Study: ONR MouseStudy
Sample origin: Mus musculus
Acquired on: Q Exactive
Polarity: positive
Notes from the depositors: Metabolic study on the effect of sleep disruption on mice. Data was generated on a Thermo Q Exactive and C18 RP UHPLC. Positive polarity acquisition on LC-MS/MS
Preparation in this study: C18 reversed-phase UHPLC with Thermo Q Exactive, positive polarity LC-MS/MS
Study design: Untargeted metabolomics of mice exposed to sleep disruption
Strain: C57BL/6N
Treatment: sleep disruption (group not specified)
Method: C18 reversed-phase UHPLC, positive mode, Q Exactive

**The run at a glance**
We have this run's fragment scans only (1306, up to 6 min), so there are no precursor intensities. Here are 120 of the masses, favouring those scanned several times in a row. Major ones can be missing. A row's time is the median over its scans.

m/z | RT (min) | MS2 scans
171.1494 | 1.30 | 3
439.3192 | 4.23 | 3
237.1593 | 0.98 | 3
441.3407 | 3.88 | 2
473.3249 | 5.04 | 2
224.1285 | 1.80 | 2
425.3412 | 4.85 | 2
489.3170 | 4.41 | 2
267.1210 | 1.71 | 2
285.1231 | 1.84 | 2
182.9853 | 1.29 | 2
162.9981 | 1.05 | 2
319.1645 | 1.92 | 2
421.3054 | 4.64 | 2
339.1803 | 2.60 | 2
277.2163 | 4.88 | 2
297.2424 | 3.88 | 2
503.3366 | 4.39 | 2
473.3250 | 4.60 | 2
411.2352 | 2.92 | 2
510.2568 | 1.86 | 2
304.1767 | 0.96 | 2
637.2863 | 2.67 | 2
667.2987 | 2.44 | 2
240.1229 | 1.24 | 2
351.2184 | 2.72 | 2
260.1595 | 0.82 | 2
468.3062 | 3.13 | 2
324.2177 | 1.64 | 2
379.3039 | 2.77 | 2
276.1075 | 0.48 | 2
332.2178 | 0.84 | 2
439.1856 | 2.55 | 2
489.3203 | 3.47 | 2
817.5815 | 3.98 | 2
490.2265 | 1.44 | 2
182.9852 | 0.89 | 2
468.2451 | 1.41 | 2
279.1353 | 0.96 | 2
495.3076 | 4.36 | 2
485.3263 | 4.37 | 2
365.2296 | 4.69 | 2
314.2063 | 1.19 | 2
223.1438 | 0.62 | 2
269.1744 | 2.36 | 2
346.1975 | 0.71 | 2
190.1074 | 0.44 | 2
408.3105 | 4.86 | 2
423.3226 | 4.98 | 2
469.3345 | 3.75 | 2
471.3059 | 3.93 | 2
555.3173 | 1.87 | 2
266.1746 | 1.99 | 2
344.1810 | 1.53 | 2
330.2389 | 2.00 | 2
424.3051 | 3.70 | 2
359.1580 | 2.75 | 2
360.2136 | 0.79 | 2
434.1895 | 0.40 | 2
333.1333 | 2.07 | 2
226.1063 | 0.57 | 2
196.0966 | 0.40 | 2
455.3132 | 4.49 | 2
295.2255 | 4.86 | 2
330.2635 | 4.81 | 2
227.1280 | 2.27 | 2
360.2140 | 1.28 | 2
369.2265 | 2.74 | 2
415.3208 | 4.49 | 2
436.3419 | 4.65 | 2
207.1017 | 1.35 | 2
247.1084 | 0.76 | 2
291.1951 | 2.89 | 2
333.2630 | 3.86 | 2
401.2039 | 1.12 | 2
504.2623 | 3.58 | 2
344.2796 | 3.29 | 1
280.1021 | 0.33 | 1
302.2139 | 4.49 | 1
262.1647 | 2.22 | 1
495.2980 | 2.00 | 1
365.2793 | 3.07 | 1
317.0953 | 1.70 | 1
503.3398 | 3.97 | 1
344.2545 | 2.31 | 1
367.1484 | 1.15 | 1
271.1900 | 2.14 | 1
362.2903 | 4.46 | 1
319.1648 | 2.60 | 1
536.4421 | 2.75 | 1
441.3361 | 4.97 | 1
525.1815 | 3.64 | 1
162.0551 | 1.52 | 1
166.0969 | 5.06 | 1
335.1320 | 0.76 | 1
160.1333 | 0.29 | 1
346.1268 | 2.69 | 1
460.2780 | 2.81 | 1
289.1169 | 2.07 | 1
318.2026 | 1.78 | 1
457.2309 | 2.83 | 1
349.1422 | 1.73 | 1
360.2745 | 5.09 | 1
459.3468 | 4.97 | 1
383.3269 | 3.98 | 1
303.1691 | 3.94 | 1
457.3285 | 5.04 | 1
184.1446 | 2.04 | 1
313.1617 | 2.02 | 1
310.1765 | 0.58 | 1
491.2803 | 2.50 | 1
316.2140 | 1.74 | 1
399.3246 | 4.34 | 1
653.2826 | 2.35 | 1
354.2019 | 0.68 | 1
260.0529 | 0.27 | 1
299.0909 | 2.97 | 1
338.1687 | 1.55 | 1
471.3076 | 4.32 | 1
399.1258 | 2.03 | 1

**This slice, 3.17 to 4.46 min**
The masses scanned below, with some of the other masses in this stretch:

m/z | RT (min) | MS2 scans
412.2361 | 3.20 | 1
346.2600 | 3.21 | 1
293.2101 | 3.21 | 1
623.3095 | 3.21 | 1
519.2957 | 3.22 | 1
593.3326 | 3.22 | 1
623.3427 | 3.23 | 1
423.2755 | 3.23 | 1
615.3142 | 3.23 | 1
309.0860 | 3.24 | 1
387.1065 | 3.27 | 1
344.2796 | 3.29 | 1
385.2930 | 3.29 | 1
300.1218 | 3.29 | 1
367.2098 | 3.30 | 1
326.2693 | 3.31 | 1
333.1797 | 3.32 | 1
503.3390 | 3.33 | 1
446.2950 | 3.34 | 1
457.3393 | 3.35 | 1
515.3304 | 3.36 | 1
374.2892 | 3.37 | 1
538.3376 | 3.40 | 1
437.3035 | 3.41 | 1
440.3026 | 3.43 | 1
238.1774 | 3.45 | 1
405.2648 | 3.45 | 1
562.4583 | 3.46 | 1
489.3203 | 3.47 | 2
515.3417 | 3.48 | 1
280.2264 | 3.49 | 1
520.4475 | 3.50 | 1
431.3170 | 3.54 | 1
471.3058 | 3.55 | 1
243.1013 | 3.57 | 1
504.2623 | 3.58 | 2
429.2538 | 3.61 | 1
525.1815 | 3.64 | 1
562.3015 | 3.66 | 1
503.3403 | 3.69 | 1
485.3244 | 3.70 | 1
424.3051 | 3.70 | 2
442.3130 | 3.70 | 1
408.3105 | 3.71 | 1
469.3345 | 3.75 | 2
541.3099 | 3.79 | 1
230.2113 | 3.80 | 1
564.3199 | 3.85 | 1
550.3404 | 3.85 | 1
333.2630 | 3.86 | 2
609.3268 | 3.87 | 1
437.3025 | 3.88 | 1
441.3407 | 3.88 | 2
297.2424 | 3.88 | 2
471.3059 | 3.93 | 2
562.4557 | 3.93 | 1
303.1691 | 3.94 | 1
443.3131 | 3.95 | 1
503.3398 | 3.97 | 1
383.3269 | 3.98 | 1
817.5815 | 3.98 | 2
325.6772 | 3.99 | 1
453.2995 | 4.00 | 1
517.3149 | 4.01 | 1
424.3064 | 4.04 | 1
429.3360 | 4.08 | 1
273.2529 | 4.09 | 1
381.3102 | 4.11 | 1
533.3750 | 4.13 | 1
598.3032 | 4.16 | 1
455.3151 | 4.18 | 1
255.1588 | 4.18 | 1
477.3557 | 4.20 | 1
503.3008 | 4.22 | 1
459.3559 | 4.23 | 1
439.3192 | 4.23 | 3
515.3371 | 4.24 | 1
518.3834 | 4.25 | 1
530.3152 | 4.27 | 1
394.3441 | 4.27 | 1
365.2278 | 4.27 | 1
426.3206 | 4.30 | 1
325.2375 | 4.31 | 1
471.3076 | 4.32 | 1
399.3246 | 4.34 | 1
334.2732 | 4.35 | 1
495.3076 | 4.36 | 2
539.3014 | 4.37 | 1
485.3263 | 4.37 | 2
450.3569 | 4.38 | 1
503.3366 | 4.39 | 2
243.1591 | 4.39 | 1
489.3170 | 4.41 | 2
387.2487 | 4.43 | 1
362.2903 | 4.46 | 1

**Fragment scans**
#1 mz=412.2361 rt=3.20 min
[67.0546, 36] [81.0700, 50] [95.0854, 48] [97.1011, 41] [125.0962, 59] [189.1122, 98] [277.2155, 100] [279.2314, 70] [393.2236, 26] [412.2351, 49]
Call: Ion formula probably C18H38NO7S+.
Peaks:
67.0546 C5H7+
81.0700 C6H9+
95.0854 C7H11+
97.1011 C7H13+
125.0962 C8H13O+
189.1122 C9H17O4+
412.2351 C18H38NO7S+ precursor

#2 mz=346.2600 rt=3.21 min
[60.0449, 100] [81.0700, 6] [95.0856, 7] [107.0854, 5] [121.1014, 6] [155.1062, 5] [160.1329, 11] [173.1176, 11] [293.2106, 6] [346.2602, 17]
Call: Candidate ion formulas, none certain: C18H36NO5+ 0.55. If C18H36NO5+: assigned product ions: 293.2106 C18H29O3+, 173.1176 C9H17O3+, 160.1329 C8H18NO2+, 155.1062 C9H15O2+, 107.0854 C8H11+, 95.0856 C7H11+, 81.0700 C6H9+.

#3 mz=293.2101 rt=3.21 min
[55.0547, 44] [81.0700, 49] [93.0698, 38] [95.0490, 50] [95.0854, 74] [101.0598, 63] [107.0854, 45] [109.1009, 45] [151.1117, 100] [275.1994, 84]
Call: Losses from the precursor: H2O to 275.1994. Low-mass fragments fit 109.1009 C8H13+, 107.0854 C8H11+, 95.0854 C7H11+, 93.0698 C7H9+, 81.0700 C6H9+, 55.0547 C4H7+.

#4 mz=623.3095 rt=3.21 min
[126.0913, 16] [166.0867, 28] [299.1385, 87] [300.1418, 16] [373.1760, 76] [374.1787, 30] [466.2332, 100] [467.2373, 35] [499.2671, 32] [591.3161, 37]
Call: Ion C33H43N4O8+, likely [M+H]+ of C33H42N4O8; structure open. A better scan would help confirm this.
Peaks:
126.0913 C7H12NO+
166.0867 C9H12NO2+
299.1385 C17H19N2O3+
373.1760 C20H25N2O5+
466.2332 C26H32N3O5+

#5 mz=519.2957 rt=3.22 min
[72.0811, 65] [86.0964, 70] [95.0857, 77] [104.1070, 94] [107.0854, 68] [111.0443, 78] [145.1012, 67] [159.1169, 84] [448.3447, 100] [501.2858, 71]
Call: Losses from the precursor: H2O to 501.2858. Low-mass fragments fit 159.1169 C12H15+, 145.1012 C11H13+, 107.0854 C8H11+, 104.1070 C5H14NO+, 95.0857 C7H11+, 86.0964 C5H12N+, 72.0811 C4H10N+.

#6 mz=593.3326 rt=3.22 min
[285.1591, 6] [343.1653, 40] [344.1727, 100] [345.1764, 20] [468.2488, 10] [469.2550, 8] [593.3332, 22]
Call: Ion C33H45N4O6+, likely [M+H]+ of C33H44N4O6; structure open.
Peaks:
285.1591 C17H21N2O2+
343.1653 C19H23N2O4+
344.1727 C19H24N2O4+•
468.2488 C26H34N3O5+
593.3332 C33H45N4O6+ precursor
Structure candidates for C33H44N4O6 [M+H]+, most likely first:
CCC1=C(C)C(Cc2[nH]c(C=C3N=C(CC4NC(=O)C(C)C4CC)C(C)=C3CCC(=O)O)c(CCC(=O)O)c2C)NC1=O (in silico): 0.16
something else: 0.84

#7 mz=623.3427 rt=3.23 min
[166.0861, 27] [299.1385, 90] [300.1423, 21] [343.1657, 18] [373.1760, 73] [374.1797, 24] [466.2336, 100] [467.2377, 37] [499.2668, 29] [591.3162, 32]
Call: Ion C34H47N4O7+, likely [M+H]+ of C34H46N4O7; structure open.
Peaks:
166.0861 C9H12NO2+
299.1385 C17H19N2O3+
343.1657 C19H23N2O4+
373.1760 C20H25N2O5+
466.2336 C26H32N3O5+
499.2668 C29H39O7+
591.3162 C33H43N4O6+

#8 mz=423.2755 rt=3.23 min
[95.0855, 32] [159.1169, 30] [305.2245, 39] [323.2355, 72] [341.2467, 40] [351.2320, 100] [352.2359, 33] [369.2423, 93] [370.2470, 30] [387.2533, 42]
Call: Losses from the precursor: 2 H2O to 387.2533, 3 H2O to 369.2423. Low-mass fragments fit 159.1169 C12H15+, 95.0855 C7H11+. Candidate ion formulas, none certain: C25H35N4O2+ 0.26.

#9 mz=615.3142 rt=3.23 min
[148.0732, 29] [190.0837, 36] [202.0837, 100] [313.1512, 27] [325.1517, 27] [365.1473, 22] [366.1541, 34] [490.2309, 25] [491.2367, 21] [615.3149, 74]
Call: Comes out with scan 6, and the two masses fit one molecule, C33H44N4O6, as [M+H]+ there and [M+Na]+ here. [M+Na]+ of C33H44N4O6; best candidate, uncertain: Urobilinogen, CCC1=C(C)C(Cc2[nH]c(Cc3[nH]c(CC4NC(=O)C(C)=C4CC)c(C)c3CCC(=O)O)c(CCC(=O)O)c2C)NC1=O.
Peaks:
148.0732 C7H11NNaO+
190.0837 C9H13NNaO2+
202.0837 C10H13NNaO2+
491.2367 C26H34N3NaO5+•
615.3149 C33H44N4NaO6+ precursor
Structure candidates for C33H44N4O6 [M+Na]+, most likely first:
Urobilinogen, CCC1=C(C)C(Cc2[nH]c(Cc3[nH]c(CC4NC(=O)C(C)=C4CC)c(C)c3CCC(=O)O)c(CCC(=O)O)c2C)NC1=O: 0.64
CCC1=C(C)C(Cc2[nH]c(Cc3[nH]c(CC4NC(=O)C(CC)=C4C)c(C)c3CCC(=O)O)c(CCC(=O)O)c2C)NC1=O: 0.04
something else: 0.32

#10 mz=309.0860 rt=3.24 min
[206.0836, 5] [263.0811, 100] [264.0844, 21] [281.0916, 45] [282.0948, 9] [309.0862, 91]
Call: [M+H]+ of C17H12N2O4, probably Flazin, O=C(O)c1cc2c([nH]c3ccccc32)c(-c2ccc(CO)o2)n1.
Peaks:
263.0811 C16H11N2O2+
281.0916 C16H13N2O3+
309.0862 C17H13N2O4+ precursor
Structure candidates for C17H12N2O4 [M+H]+, most likely first:
Flazin, O=C(O)c1cc2c([nH]c3ccccc32)c(-c2ccc(CO)o2)n1: 0.75
something else: 0.25

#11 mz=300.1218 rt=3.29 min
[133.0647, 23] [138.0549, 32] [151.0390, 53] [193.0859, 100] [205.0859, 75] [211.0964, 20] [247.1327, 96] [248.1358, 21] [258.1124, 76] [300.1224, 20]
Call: Ion C17H18NO4+, likely [M+H]+ of C17H17NO4; structure open.
Peaks:
133.0647 C9H9O+
138.0549 C7H8NO2+
151.0390 C8H7O3+
193.0859 C11H13O3+
205.0859 C12H13O3+
211.0964 C11H15O4+
258.1124 C15H16NO3+
300.1224 C17H18NO4+ precursor

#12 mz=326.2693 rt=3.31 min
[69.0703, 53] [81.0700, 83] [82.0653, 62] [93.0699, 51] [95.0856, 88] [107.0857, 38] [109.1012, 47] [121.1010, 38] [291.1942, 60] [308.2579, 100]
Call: The ion is C19H36NO3+.
Peaks:
69.0703 C5H9+
81.0700 C6H9+
82.0653 C5H8N+
93.0699 C7H9+
95.0856 C7H11+
107.0857 C8H11+
109.1012 C8H13+
308.2579 C19H34NO2+

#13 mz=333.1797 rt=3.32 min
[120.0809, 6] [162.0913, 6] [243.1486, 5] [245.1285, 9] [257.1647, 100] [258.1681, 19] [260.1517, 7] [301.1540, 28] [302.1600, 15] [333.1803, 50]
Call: Ion C18H25N2O4+, likely [M+H]+ of C18H24N2O4; structure open.
Peaks:
120.0809 C8H10N+
162.0913 C10H12NO+
243.1486 C15H19N2O+
245.1285 C14H17N2O2+
257.1647 C16H21N2O+
301.1540 C17H21N2O3+
333.1803 C18H25N2O4+ precursor

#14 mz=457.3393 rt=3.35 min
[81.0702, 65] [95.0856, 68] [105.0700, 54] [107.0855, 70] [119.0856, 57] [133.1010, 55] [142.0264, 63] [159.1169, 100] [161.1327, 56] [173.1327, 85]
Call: Low-mass fragments fit 173.1327 C13H17+, 161.1327 C12H17+, 159.1169 C12H15+, 133.1010 C10H13+, 119.0856 C9H11+, 107.0855 C8H11+, 105.0700 C8H9+, 95.0856 C7H11+, 81.0702 C6H9+. Candidate ion formulas, none certain: C28H45N2O3+ 0.10.

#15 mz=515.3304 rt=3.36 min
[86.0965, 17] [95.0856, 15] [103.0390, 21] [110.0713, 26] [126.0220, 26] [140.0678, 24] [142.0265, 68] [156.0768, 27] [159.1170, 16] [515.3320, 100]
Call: Low-mass fragments fit 159.1170 C12H15+, 103.0390 C4H7O3+, 95.0856 C7H11+, 86.0965 C5H12N+.

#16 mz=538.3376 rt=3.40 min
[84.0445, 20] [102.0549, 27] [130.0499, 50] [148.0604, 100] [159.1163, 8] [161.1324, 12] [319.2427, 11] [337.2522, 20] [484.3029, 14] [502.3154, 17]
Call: Ion C29H48NO8+, likely [M+H]+ of C29H47NO8; structure open.
Peaks:
84.0445 C4H6NO+
102.0549 C4H8NO2+
130.0499 C5H8NO3+
148.0604 C5H10NO4+
159.1163 C12H15+
161.1324 C12H17+
502.3154 C29H44NO6+

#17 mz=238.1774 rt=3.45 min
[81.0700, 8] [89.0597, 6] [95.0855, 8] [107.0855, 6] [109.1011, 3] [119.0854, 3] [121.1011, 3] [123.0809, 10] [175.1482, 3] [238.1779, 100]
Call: The ion is C12H25NNaO2+. This ion alone may not settle the call.
Peaks:
81.0700 C6H9+
95.0855 C7H11+
107.0855 C8H11+
109.1011 C8H13+
119.0854 C9H11+
123.0809 C8H11O+
238.1779 C12H25NNaO2+ precursor

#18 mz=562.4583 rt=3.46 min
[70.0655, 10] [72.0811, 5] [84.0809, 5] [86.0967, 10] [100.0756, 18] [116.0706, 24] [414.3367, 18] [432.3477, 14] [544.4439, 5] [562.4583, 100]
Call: Ion formula probably C33H60N3O4+.
Peaks:
70.0655 C4H8N+
72.0811 C4H10N+
84.0809 C5H10N+
86.0967 C5H12N+
100.0756 C5H10NO+
116.0706 C5H10NO2+
414.3367 C27H44NO2+
432.3477 C27H46NO3+
544.4439 C33H58N3O3+
562.4583 C33H60N3O4+ precursor

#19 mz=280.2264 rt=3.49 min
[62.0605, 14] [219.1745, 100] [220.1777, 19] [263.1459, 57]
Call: Ion C17H30NO2+, likely [M+H]+ of C17H29NO2; structure open.
Peaks:
62.0605 C2H8NO+
219.1745 C15H23O+
Structure candidates for C17H29NO2 [M+H]+, most likely first:
2,6-ditert-butyl-4-[(2-hydroxyethylamino)methyl]phenol, CC(C)(C)c1cc(CNCCO)cc(C(C)(C)C)c1O: 0.35
something else: 0.65

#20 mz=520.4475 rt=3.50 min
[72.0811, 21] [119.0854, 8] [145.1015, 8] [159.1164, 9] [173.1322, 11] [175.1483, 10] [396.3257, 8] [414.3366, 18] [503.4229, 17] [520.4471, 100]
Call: Ion C31H58N3O3+, likely [M+H]+ of C31H57N3O3; structure open.
Peaks:
72.0811 C4H10N+
119.0854 C9H11+
145.1015 C11H13+
159.1164 C12H15+
173.1322 C13H17+
175.1483 C13H19+
503.4229 C31H55N2O3+
520.4471 C31H58N3O3+ precursor
Structure candidates for C31H57N3O3 [M+H]+, most likely first:
CC(CCC(=O)O)C1CCC2C3C(O)CC4CC(NCCCNCCCCN)CCC4(C)C3CCC12C: 0.09
CC(CCC(=O)NCCCNCCCCN)C1CCC2C3CC(O)C4CC(O)CCC4(C)C3CCC12C (in silico): 0.06
something else: 0.85

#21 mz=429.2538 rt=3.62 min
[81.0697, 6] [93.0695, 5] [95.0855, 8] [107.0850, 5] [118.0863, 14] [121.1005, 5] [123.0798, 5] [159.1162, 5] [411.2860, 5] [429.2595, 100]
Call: Low-mass fragments fit 159.1162 C12H15+, 118.0863 C5H12NO2+, 107.0850 C8H11+, 95.0855 C7H11+, 93.0695 C7H9+, 81.0697 C6H9+. Candidate ion formulas, none certain: C28H33N2O2+ 0.25.

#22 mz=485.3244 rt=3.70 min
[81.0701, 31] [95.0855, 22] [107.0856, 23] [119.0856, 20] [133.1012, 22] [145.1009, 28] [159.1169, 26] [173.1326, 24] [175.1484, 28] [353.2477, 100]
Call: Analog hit: alisol F | CC1CC(C(O)C(C)(C)O)OC2CC3(C)C(=C12)CC(O)C1C2(C)CCC(=O)C(C)(C)C2CCC13C | [M+H-H2O]+ | delta +13.9793 | +O -H2. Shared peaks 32, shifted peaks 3. Ion formula C30H45O5+. Reads as CH2 oxidized to a carbonyl. The formula is firmer than the structure.
Peaks:
81.0701 C6H9+
95.0855 C7H11+
107.0856 C8H11+
119.0856 C9H11+
133.1012 C10H13+
145.1009 C11H13+
159.1169 C12H15+
173.1326 C13H17+
175.1484 C13H19+
353.2477 C24H33O2+

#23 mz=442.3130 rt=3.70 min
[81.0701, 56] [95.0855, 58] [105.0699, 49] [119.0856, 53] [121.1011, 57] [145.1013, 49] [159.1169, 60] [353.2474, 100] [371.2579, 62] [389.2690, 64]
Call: Ion C24H44NO6+, likely [M+NH4]+ of C24H40O6; structure open.
Peaks:
81.0701 C6H9+
95.0855 C7H11+
105.0699 C8H9+
119.0856 C9H11+
145.1013 C11H13+
159.1169 C12H15+
353.2474 C24H33O2+
371.2579 C24H35O3+
389.2690 C24H37O4+

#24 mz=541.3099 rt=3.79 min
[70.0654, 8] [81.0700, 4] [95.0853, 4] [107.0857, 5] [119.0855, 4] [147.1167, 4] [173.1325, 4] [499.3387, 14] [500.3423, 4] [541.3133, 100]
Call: Low-mass fragments fit 173.1325 C13H17+, 147.1167 C11H15+, 119.0855 C9H11+, 107.0857 C8H11+, 95.0853 C7H11+, 81.0700 C6H9+, 70.0654 C4H8N+.

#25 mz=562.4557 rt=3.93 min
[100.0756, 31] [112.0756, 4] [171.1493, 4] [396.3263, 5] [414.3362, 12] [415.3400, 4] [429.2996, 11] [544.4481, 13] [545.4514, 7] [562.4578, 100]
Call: Ion C33H60N3O4+, likely [M+H]+ of C33H59N3O4; structure open.
Peaks:
100.0756 C5H10NO+
112.0756 C6H10NO+
171.1493 C9H19N2O+
414.3362 C27H44NO2+
544.4481 C33H58N3O3+
562.4578 C33H60N3O4+ precursor
Structure candidates for C33H59N3O4 [M+H]+, most likely first:
CC(=O)NCCCCNCCCNC(=O)CCC(C)C1CCC2C3CCC4CC(O)CCC4(C)C3CC(O)C12C: 0.21
CC(=O)NCCCCNCCCNC(=O)CCC(C)C1CCC2C3CC(O)C4CC(O)CCC4(C)C3CCC12C: 0.13
something else: 0.66

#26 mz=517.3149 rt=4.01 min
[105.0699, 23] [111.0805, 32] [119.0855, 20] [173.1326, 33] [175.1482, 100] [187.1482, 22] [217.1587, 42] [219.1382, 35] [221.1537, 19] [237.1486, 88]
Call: Ion C30H45O7+, likely [M+H]+ of C30H44O7; structure open. Class: Prenol lipids.
Peaks:
105.0699 C8H9+
111.0805 C7H11O+
119.0855 C9H11+
173.1326 C13H17+
175.1482 C13H19+
187.1482 C14H19+
217.1587 C15H21O+
219.1382 C14H19O2+
221.1537 C14H21O2+
237.1486 C14H21O3+

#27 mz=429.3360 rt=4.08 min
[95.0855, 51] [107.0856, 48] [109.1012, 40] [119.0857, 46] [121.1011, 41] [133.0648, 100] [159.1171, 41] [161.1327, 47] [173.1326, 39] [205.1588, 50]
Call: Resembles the [M+H-H2O]+ spectrum of Asiatic Acid (CC1CCC2(C(=O)O)CCC3(C)C(=CCC4C5(C)CC(O)C(O)C(C)(CO)C5CCC43C)C2C1C, m/z 471.3469); the precursor differs by -C2H2O. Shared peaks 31, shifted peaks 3. Ion formula C28H45O3+. Treat the relationship as a lead only.
Peaks:
95.0855 C7H11+
107.0856 C8H11+
109.1012 C8H13+
119.0857 C9H11+
159.1171 C12H15+
161.1327 C12H17+
173.1326 C13H17+
205.1588 C14H21O+

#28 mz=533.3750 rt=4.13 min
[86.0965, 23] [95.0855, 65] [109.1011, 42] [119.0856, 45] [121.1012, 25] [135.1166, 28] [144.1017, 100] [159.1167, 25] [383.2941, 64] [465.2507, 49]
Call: Low-mass fragments fit 159.1167 C12H15+, 135.1166 C10H15+, 119.0856 C9H11+, 109.1011 C8H13+, 95.0855 C7H11+, 86.0965 C5H12N+.

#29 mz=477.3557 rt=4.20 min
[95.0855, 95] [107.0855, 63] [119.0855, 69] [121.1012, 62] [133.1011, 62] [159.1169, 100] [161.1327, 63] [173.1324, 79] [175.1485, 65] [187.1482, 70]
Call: The ion is C29H49O5+.
Peaks:
95.0855 C7H11+
107.0855 C8H11+
119.0855 C9H11+
133.1011 C10H13+
159.1169 C12H15+
161.1327 C12H17+
173.1324 C13H17+
175.1485 C13H19+
187.1482 C14H19+

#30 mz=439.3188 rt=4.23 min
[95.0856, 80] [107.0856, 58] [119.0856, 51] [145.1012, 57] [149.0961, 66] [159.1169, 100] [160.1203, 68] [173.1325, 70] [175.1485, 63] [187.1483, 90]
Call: Level 3: related to the [M+H]+ ion of 3-Hydroxy-11-ursen-28,13-olide, CC1CCC23CCC4(C)C5(C)CCC6C(C)(C)C(O)CCC6(C)C5C=CC4(OC2=O)C3C1C, with -CH4 (-16.0313 Da). 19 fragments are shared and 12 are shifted. So [M+H]+ of C29H42O3. Treat the relationship as a lead only.
Peaks:
95.0856 C7H11+
107.0856 C8H11+
119.0856 C9H11+
145.1012 C11H13+
159.1169 C12H15+
173.1325 C13H17+
175.1485 C13H19+
187.1483 C14H19+

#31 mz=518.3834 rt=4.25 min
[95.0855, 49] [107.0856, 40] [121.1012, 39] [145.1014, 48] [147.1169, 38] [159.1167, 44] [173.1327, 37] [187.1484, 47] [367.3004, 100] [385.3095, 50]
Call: The ion is C31H52NO5+. This ion alone may not settle the call.
Peaks:
95.0855 C7H11+
107.0856 C8H11+
145.1014 C11H13+
147.1169 C11H15+
159.1167 C12H15+
173.1327 C13H17+
187.1484 C14H19+
367.3004 C26H39O+
385.3095 C26H41O2+

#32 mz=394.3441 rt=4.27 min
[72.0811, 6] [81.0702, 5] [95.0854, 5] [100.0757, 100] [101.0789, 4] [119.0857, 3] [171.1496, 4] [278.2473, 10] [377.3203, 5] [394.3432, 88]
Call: Ion C23H44N3O2+, likely [M+H]+ of C23H43N3O2; structure open.
Peaks:
72.0811 C4H10N+
81.0702 C6H9+
95.0854 C7H11+
100.0757 C5H10NO+
278.2473 C18H32NO+
394.3432 C23H44N3O2+ precursor
Structure candidates for C23H43N3O2 [M+H]+, most likely first:
CCCCCC=CCC=CCCCC(=O)NCCCCNCCCNC(C)=O (in silico): 0.15
something else: 0.85

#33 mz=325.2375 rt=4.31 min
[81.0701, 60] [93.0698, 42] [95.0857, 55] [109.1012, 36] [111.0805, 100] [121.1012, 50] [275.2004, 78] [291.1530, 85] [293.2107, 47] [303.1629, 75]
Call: Tentatively the lipid FA 18:3;O2 methyl ester (C19H32O4, [M+H]+).
Peaks:
81.0701 C6H9+
93.0698 C7H9+
95.0857 C7H11+
109.1012 C8H13+
111.0805 C7H11O+
275.2004 C18H27O2+
293.2107 C18H29O3+

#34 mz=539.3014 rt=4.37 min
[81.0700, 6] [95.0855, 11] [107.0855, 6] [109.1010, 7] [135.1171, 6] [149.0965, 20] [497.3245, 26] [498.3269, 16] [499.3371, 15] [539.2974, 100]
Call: Low-mass fragments fit 149.0965 C10H13O+, 135.1171 C10H15+, 109.1010 C8H13+, 107.0855 C8H11+, 95.0855 C7H11+, 81.0700 C6H9+.

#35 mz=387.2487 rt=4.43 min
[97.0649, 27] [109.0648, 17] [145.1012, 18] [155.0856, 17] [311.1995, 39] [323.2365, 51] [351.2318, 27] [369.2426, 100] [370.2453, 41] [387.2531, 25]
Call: Low-mass fragments fit 155.0856 C12H11+, 145.1012 C11H13+.

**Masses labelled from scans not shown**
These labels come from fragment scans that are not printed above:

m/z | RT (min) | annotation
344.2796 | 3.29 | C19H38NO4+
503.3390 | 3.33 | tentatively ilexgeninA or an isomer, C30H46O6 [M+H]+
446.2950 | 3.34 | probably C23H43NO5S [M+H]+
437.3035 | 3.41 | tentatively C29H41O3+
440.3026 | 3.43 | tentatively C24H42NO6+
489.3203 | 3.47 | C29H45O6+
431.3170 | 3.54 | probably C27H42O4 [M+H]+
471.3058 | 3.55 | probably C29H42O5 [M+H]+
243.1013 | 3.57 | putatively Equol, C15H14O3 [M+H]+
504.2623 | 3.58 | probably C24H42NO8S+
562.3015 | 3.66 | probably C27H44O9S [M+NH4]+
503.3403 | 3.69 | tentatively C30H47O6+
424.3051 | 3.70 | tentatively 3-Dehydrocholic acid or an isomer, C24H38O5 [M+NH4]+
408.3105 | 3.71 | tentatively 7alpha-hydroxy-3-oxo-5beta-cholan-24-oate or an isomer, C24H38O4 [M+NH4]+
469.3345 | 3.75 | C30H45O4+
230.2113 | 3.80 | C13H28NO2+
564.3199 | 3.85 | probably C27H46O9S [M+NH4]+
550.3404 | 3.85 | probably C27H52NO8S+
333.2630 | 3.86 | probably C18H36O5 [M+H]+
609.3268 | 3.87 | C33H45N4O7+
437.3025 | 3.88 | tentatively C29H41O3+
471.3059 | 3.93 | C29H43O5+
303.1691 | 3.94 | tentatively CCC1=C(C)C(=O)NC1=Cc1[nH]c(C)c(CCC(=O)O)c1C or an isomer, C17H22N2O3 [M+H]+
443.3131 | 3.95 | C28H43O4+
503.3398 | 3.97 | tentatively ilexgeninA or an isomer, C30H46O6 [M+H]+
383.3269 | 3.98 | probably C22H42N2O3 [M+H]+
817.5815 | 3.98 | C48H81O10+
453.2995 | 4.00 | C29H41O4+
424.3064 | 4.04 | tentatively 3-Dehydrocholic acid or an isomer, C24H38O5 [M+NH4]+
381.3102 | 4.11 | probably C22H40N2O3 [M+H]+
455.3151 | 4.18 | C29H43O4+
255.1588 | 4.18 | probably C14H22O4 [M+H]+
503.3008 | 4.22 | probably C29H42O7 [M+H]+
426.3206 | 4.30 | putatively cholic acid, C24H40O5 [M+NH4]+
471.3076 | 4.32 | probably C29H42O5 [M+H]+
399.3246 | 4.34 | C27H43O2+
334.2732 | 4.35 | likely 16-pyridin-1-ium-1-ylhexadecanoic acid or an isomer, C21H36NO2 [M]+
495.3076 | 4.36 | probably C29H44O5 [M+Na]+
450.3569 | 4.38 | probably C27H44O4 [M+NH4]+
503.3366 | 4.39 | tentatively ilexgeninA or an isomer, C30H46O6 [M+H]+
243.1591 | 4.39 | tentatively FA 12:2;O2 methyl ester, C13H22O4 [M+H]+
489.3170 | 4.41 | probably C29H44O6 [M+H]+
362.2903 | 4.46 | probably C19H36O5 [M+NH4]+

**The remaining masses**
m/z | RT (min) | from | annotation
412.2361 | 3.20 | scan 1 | tentatively C18H38NO7S+
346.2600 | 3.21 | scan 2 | no label
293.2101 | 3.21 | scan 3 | no label
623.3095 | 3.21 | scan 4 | probably C33H42N4O8 [M+H]+
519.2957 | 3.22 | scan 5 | no label
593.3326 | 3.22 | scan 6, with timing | probably [M+H]+ of the molecule that gives 615.3142 (tentatively Urobilinogen)
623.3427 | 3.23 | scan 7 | probably C34H46N4O7 [M+H]+
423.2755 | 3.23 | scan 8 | no label
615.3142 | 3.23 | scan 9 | tentatively Urobilinogen, C33H44N4O6 [M+Na]+
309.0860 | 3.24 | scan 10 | likely Flazin, C17H12N2O4 [M+H]+
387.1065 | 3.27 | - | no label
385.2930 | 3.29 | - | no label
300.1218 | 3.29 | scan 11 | probably C17H17NO4 [M+H]+
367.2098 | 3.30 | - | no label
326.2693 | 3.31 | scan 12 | C19H36NO3+
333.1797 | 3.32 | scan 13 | probably C18H24N2O4 [M+H]+
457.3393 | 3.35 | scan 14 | no label
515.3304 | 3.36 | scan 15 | no label
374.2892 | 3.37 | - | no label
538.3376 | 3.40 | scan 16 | probably C29H47NO8 [M+H]+
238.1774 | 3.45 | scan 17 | probably C12H25NNaO2+
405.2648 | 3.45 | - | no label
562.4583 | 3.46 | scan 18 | tentatively C33H60N3O4+
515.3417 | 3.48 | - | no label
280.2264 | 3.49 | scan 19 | probably C17H29NO2 [M+H]+
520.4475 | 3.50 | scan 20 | probably C31H57N3O3 [M+H]+
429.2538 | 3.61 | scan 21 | no label
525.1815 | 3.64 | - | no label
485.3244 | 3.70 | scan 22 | C30H45O5+
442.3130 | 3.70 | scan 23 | probably C24H40O6 [M+NH4]+
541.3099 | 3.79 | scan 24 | no label
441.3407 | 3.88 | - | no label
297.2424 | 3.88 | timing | probably [M+H-2H2O]+ of the molecule that gives 333.2630 (C18H36O5)
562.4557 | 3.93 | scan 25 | probably C33H59N3O4 [M+H]+
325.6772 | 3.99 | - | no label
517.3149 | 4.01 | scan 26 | probably C30H44O7 [M+H]+
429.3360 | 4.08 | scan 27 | C28H45O3+
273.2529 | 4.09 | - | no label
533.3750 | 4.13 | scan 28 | no label
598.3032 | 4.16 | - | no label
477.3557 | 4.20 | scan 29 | C29H49O5+
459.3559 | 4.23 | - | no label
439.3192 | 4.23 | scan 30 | probably C29H42O3 [M+H]+
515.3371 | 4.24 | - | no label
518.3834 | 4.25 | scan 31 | probably C31H52NO5+
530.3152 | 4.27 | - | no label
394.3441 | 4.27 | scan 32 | probably C23H43N3O2 [M+H]+
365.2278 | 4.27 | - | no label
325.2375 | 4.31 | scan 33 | tentatively FA 18:3;O2 methyl ester, C19H32O4 [M+H]+
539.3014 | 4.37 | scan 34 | no label
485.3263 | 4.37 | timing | probably [M+H-H2O]+ of the molecule that gives 503.3366 (tentatively ilexgeninA or an isomer)
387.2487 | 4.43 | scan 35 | no label

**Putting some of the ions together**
- At 3.23 min, 2 masses probably come from one molecule, tentatively Urobilinogen (C33H44N4O6): 615.3142 [M+Na]+ and 593.3326 [M+H]+.
- At 3.86 min, 2 masses probably come from one molecule, C18H36O5: 333.2630 [M+H]+ and 297.2424 [M+H-2H2O]+.
- At 4.39 min, 2 masses probably come from one molecule, tentatively ilexgeninA or an isomer (C30H46O6): 503.3366 [M+H]+ and 485.3263 [M+H-H2O]+.